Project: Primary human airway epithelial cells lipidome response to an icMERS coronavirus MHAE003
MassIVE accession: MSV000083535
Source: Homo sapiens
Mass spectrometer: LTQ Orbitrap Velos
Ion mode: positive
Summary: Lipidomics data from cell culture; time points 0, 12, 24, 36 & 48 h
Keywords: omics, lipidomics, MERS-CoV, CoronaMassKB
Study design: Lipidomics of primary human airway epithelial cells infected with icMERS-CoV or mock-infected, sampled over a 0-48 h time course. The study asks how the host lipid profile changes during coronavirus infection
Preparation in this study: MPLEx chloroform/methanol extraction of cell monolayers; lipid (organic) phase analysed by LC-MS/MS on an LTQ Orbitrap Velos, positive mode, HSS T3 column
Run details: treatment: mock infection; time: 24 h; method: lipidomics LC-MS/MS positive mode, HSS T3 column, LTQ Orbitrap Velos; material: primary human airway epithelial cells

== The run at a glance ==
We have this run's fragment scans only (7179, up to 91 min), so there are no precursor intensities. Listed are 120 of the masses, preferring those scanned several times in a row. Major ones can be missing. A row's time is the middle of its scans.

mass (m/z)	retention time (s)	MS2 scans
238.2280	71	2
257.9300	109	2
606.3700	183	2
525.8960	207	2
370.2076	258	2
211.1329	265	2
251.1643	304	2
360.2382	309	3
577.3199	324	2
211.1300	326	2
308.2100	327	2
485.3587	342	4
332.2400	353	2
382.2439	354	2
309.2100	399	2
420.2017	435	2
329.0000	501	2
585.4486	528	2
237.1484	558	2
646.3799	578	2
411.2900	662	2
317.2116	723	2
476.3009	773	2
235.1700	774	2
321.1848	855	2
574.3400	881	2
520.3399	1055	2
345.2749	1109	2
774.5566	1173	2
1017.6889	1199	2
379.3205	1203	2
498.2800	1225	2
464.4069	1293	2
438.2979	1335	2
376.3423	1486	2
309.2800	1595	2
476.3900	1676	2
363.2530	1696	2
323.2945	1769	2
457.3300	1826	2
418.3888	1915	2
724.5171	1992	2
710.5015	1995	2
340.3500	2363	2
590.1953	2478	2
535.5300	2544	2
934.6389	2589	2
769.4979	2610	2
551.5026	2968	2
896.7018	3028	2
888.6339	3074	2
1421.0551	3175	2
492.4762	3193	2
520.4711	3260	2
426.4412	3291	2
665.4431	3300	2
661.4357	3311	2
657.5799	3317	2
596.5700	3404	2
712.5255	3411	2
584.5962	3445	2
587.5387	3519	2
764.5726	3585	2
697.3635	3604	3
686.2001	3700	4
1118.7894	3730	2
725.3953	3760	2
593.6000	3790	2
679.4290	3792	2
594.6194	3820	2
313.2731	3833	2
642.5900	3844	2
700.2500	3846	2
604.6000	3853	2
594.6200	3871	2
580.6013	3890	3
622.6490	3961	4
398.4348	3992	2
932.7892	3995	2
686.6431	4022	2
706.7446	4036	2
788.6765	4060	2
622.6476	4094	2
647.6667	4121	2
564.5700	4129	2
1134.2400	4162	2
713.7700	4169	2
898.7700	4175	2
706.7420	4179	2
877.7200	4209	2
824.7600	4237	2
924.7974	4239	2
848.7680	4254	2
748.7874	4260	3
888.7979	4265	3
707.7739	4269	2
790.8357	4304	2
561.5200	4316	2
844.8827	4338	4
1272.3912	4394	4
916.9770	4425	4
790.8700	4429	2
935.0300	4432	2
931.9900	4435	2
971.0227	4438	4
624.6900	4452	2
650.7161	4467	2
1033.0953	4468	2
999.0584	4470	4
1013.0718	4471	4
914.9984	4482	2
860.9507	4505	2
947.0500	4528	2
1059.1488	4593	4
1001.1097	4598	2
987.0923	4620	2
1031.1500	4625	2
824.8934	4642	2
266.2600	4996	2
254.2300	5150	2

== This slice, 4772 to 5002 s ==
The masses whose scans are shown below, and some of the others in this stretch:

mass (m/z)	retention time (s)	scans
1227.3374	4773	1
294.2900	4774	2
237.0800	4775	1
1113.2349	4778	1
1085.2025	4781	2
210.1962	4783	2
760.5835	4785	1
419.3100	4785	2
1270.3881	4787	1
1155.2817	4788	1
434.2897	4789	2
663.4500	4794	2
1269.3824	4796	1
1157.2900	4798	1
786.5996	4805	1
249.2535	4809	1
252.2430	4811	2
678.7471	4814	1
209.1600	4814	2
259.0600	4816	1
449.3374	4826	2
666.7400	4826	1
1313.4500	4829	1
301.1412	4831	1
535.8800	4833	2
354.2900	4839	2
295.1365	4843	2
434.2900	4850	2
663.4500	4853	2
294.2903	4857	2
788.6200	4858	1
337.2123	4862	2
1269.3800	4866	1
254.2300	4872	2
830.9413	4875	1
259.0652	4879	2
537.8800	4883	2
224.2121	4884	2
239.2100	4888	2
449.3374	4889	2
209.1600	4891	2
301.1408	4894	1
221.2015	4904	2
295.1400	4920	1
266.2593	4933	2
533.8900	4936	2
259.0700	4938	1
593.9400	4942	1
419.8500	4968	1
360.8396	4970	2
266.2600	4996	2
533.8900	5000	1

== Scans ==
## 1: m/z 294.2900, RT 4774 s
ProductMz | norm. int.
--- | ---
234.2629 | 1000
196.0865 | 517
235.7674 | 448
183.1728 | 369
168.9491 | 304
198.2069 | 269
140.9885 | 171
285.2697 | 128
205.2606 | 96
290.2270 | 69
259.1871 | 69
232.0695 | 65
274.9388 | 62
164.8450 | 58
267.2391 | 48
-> Composition C18H36N3+; not identified further. This scan alone may not settle the call. Much of the strong signal is not assigned to this ion.

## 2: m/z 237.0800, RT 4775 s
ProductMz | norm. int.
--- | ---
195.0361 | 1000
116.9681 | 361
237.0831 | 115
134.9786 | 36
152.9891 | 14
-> Reads as inorganic or metal-containing ion. Confidence 0.93.

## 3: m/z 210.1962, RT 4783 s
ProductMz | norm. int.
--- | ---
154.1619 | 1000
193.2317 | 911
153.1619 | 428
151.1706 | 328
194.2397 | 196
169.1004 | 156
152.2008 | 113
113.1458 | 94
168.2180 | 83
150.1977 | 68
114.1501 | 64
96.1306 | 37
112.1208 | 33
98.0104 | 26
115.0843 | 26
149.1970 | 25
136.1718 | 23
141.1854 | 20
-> Composition C12H24N3+; not identified further. This scan alone may not settle the call. Much of the strong signal is not assigned to this ion.

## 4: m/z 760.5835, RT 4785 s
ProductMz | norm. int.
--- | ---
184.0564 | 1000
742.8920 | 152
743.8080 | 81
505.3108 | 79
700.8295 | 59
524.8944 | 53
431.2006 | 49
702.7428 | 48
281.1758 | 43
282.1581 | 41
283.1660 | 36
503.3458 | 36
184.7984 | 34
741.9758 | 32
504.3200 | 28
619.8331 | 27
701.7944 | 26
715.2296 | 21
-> Composition C42H83NO8P+; not identified further. This scan alone may not settle the call.

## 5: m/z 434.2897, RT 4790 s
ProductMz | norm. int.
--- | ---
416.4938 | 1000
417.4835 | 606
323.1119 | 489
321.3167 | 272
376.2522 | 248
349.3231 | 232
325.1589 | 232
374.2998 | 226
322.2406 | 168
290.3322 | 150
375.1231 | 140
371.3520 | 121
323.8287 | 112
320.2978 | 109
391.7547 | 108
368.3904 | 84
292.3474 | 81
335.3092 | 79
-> Best ion formula, uncertain: C25H40NO5+. Much of the strong signal is not assigned to this ion.

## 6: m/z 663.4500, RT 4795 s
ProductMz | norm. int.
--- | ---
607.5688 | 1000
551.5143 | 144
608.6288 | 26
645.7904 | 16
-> Composition C42H64O4P+; not identified further. This scan alone may not settle the call. Much of the strong signal is not assigned to this ion.

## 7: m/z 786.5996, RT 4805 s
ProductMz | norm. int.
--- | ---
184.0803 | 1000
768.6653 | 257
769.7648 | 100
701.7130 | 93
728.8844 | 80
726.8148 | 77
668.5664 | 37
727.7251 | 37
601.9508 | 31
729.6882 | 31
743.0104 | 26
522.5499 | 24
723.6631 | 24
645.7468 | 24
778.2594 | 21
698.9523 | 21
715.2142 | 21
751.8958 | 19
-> Best ion formula, uncertain: C44H85NO8P+.

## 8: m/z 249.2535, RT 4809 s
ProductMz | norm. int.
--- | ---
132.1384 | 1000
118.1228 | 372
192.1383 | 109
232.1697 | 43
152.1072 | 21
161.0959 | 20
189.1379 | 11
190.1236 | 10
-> By mass alone: 132.1384 C7H18NO+, 118.1228 C6H16NO+. Formula: undetermined. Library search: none.

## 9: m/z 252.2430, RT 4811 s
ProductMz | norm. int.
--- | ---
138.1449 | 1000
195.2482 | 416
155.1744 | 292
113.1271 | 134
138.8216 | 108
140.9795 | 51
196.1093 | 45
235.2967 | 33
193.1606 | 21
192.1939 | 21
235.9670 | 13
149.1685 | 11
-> Composition C15H30N3+; not identified further. This scan alone may not settle the call. Much of the strong signal is not assigned to this ion.

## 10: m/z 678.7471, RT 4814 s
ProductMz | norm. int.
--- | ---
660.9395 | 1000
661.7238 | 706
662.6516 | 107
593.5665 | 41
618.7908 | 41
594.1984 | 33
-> Reads as inorganic or metal-containing ion. This scan alone may not settle the call. Confidence 0.69.

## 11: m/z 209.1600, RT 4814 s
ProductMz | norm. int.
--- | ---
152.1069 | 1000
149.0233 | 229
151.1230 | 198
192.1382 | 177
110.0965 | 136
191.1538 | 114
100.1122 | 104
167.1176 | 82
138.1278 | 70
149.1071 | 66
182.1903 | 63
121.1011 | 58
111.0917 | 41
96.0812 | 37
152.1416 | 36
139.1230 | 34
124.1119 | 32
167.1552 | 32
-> Formula: undetermined. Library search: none.

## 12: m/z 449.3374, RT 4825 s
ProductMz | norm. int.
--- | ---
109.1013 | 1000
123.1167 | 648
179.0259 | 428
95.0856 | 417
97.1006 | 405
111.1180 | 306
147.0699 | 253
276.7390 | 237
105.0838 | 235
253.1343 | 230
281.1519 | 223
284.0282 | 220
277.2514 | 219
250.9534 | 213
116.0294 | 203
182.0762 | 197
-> Best ion formula, uncertain: C26H45N2O4+. This scan alone may not settle the call.

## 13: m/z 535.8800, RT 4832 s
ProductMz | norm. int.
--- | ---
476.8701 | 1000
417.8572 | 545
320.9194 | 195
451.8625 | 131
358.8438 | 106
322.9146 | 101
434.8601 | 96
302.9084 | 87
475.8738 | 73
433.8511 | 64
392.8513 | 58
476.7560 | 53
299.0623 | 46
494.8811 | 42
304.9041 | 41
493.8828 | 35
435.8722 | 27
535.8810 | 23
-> Reads as inorganic or metal-containing ion. Confidence 0.80.

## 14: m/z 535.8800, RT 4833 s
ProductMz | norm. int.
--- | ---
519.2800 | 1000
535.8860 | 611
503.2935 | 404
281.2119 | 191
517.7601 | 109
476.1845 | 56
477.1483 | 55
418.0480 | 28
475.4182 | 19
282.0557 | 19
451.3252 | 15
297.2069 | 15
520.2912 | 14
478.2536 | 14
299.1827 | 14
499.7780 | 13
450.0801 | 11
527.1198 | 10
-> Reads as inorganic or metal-containing ion. This scan alone may not settle the call. Confidence 0.78.

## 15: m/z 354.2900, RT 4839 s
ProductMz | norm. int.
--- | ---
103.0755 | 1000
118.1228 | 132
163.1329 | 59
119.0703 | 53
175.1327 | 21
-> By mass alone: 119.0703 C5H11O3+, 118.1228 C6H16NO+. Formula: undetermined. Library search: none.

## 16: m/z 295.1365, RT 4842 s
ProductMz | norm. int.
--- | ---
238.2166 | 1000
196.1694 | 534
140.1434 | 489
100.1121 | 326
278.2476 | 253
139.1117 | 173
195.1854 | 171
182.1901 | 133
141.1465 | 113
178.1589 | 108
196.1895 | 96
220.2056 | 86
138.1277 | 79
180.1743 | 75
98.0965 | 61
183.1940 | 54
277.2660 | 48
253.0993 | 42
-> By mass alone: 100.1121 C6H14N+, 98.0965 C6H12N+. Formula: undetermined. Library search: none.

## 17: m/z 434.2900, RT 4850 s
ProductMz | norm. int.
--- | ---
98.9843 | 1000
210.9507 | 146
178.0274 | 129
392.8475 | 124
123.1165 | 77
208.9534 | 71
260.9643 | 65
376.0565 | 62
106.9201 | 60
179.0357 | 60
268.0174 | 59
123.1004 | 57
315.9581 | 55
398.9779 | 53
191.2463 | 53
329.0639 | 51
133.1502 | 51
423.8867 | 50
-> Best ion formula, uncertain: C25H40NO5+. This scan alone may not settle the call. Much of the strong signal is not assigned to this ion.

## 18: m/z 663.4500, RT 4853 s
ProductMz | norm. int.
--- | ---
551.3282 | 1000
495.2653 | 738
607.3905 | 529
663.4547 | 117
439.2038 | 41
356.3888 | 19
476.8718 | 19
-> Likely Tris(2,4-di-tert-butylphenyl)phosphate, CC(C)(C)c1ccc(OP(=O)(Oc2ccc(C(C)(C)C)cc2C(C)(C)C)Oc2ccc(C(C)(C)C)cc2C(C)(C)C)c(C(C)(C)C)c1 (C42H63O4P, [M+H]+). Confidence 0.80.
Ranked candidates for C42H63O4P [M+H]+:
Tris(2,4-di-tert-butylphenyl)phosphate, CC(C)(C)c1ccc(OP(=O)(Oc2ccc(C(C)(C)C)cc2C(C)(C)C)Oc2ccc(C(C)(C)C)cc2C(C)(C)C)c(C(C)(C)C)c1, p=0.80
tris(3,5-ditert-butylphenyl) phosphate, CC(C)(C)c1cc(OP(=O)(Oc2cc(C(C)(C)C)cc(C(C)(C)C)c2)Oc2cc(C(C)(C)C)cc(C(C)(C)C)c2)cc(C(C)(C)C)c1, p=0.04
not listed, p=0.16
Annotated peaks:
m/z 663.4547 C42H64O4P+ (precursor)
m/z 607.3905 C38H56O4P+ (loss of C4H8)
m/z 551.3282 C34H48O4P+
m/z 495.2653 C30H40O4P+
m/z 439.2038 C26H32O4P+

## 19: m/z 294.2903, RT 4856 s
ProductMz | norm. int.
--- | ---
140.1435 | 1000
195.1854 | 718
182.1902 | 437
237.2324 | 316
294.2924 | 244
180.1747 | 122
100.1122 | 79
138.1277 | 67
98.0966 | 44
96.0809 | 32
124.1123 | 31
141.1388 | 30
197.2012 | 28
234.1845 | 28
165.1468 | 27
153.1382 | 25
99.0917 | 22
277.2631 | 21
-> Ion C18H36N3+, likely [M+H]+ of C18H35N3; structure open. Confidence 0.87.
Annotated peaks:
m/z 294.2924 C18H36N3+ (precursor)
m/z 237.2324 C15H29N2+ (loss of C3H7N)
m/z 195.1854 C12H23N2+ (loss of C6H13N)
m/z 182.1902 C12H24N+
m/z 180.1747 C12H22N+
m/z 140.1435 C9H18N+
m/z 138.1277 C9H16N+
m/z 100.1122 C6H14N+
m/z 98.0966 C6H12N+

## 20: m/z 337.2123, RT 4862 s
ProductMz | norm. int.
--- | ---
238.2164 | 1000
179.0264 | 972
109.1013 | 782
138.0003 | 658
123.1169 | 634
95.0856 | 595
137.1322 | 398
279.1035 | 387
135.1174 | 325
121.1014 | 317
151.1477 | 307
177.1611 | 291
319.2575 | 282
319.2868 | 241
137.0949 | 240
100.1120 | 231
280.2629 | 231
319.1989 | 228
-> By mass alone: 151.1477 C11H19+, 137.1322 C10H17+, 135.1174 C10H15+, 123.1169 C9H15+, 121.1014 C9H13+, 109.1013 C8H13+, 100.1120 C6H14N+, 95.0856 C7H11+. Formula: undetermined. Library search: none.

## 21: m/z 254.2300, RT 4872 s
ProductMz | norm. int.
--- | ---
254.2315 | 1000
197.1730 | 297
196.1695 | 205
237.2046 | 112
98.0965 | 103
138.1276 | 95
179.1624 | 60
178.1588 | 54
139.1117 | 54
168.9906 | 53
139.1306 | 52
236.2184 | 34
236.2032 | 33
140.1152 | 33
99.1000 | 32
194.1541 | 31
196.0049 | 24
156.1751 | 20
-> Best ion formula, uncertain: C15H29N2O+. The selected precursor is its M+1 isotope peak.

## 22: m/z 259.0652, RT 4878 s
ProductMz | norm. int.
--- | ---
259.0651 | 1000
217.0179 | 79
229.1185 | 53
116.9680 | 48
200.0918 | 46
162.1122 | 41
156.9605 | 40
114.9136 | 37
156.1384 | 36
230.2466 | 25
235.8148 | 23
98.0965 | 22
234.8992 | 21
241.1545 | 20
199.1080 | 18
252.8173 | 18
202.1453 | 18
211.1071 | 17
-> Losses from the precursor: C3H6 to 217.0179. Formula: undetermined. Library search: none.

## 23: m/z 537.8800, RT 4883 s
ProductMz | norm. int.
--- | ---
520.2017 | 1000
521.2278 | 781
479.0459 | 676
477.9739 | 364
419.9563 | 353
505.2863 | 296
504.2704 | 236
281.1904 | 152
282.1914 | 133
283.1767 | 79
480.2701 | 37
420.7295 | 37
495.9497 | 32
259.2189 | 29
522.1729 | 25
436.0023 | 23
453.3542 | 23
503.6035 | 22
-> Reads as inorganic or metal-containing ion. This scan alone may not settle the call. Confidence 0.78.

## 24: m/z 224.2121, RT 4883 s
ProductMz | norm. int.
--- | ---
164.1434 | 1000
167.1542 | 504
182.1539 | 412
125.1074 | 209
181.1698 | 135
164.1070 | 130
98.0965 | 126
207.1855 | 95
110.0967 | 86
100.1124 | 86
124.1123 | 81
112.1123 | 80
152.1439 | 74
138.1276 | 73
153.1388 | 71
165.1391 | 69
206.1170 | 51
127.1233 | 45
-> Ion C13H26N3+, likely [M+H]+ of C13H25N3; structure open. Confidence 0.87.
Ranked candidates for C13H25N3 [M+H]+:
CC(C)C1N2CC3(C)CN1CC(C)(C2)C3N, p=0.11
not listed, p=0.89
Annotated peaks:
m/z 207.1855 C13H23N2+ (loss of NH3)
m/z 181.1698 C11H21N2+ (loss of C2H5N)
m/z 167.1542 C10H19N2+ (loss of C3H7N)
m/z 165.1391 C10H17N2+ (loss of C3H9N)
m/z 164.1434 C11H18N+ (loss of C2H8N2)
m/z 153.1388 C9H17N2+ (loss of C4H9N)
m/z 152.1439 C10H18N+ (loss of C3H8N2)
m/z 138.1276 C9H16N+ (loss of C4H10N2)
m/z 127.1233 C7H15N2+ (loss of C6H11N)
m/z 125.1074 C7H13N2+ (loss of C6H13N)
m/z 124.1123 C8H14N+
m/z 112.1123 C7H14N+
m/z 110.0967 C7H12N+
m/z 100.1124 C6H14N+
m/z 98.0965 C6H12N+

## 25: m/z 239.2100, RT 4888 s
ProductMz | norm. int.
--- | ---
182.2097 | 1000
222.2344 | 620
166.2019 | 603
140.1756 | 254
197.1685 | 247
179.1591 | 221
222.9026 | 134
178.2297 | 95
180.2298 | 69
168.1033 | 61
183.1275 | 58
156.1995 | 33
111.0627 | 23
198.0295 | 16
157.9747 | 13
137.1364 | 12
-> Composition C14H27N2O+; not identified further. This scan alone may not settle the call. Much of the strong signal is not assigned to this ion.

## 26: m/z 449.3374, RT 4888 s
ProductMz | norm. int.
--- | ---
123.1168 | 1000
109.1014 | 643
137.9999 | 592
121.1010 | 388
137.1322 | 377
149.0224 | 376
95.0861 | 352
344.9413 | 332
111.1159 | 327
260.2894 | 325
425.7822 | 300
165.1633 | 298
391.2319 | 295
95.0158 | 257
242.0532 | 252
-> Best ion formula, uncertain: C26H45N2O4+. This scan alone may not settle the call. Confidence 0.76.
Annotated peaks:
m/z 165.1633 C12H21+
m/z 149.0224 C8H5O3+
m/z 137.1322 C10H17+
m/z 123.1168 C9H15+
m/z 121.1010 C9H13+
m/z 111.1159 C8H15+
m/z 109.1014 C8H13+
m/z 95.0861 C7H11+

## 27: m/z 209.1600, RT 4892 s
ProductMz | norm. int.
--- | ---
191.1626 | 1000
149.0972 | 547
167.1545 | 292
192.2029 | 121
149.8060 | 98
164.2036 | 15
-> Formula: undetermined. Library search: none.

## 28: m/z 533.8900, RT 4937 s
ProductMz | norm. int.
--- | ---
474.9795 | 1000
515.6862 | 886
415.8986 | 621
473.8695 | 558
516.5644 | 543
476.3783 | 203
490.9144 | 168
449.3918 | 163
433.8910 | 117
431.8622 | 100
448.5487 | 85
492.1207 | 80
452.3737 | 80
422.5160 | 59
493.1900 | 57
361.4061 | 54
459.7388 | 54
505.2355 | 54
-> Reads as inorganic or metal-containing ion. This scan alone may not settle the call. Confidence 0.78.

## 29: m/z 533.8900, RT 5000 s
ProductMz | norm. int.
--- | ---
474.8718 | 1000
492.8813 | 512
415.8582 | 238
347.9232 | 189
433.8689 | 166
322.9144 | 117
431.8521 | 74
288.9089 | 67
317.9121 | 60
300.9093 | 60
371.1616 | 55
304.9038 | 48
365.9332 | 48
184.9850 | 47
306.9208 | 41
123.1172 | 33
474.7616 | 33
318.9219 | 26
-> Reads as inorganic or metal-containing ion. Confidence 0.80.

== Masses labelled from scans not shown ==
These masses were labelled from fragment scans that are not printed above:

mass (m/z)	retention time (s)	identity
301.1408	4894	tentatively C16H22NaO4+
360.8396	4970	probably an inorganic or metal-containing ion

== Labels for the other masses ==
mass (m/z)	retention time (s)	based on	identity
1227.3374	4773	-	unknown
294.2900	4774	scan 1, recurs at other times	probably C18H36N3+ (the spectrum may be mixed) (perhaps background, or a peak's tail)
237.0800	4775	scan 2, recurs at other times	probably an inorganic or metal-containing ion (perhaps background, or a peak's tail)
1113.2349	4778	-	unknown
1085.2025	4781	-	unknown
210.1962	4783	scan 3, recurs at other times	probably C12H24N3+ (the spectrum may be mixed) (perhaps background, or a peak's tail)
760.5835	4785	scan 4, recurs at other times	probably C42H83NO8P+ (perhaps background, or a peak's tail)
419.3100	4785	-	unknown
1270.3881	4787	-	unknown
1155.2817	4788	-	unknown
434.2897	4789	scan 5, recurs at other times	tentatively C25H40NO5+ (the spectrum may be mixed) (perhaps background, or a peak's tail)
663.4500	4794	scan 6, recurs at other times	probably C42H64O4P+ (the spectrum may be mixed) (perhaps background, or a peak's tail)
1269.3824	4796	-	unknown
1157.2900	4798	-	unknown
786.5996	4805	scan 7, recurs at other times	tentatively C44H85NO8P+ (perhaps background, or a peak's tail)
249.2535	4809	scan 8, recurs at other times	unknown (perhaps background, or a peak's tail)
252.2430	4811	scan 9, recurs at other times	probably C15H30N3+ (the spectrum may be mixed) (perhaps background, or a peak's tail)
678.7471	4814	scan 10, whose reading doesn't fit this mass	unknown
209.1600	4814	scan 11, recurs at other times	unknown (perhaps background, or a peak's tail)
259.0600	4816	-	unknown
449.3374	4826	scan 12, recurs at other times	tentatively C26H45N2O4+ (perhaps background, or a peak's tail)
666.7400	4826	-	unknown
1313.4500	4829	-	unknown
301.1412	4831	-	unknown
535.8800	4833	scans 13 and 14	probably an inorganic or metal-containing ion
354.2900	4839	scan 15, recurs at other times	unknown (perhaps background, or a peak's tail)
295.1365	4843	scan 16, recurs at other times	unknown (perhaps background, or a peak's tail)
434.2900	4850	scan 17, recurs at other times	tentatively C25H40NO5+ (the spectrum may be mixed) (perhaps background, or a peak's tail)
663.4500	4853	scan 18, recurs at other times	likely Tris(2,4-di-tert-butylphenyl)phosphate, C42H63O4P [M+H]+, usually a lab contaminant (perhaps background, or a peak's tail)
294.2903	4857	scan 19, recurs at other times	probably C18H35N3 [M+H]+ (perhaps background, or a peak's tail)
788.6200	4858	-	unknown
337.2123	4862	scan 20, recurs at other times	unknown (perhaps background, or a peak's tail)
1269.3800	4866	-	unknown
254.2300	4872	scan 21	perhaps an isotope peak of C15H29N2O+
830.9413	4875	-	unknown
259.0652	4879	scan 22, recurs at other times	unknown (perhaps background, or a peak's tail)
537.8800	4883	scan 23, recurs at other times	probably an inorganic or metal-containing ion (perhaps background, or a peak's tail)
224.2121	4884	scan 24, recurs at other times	probably C13H25N3 [M+H]+ (perhaps background, or a peak's tail)
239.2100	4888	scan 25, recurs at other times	probably C14H27N2O+ (the spectrum may be mixed) (perhaps background, or a peak's tail)
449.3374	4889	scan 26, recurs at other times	tentatively C26H45N2O4+ (perhaps background, or a peak's tail)
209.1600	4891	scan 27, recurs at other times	unknown (perhaps background, or a peak's tail)
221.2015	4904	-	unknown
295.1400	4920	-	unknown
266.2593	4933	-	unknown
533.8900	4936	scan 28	probably an inorganic or metal-containing ion
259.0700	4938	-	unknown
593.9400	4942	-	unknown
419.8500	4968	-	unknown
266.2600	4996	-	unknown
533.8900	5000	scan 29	probably an inorganic or metal-containing ion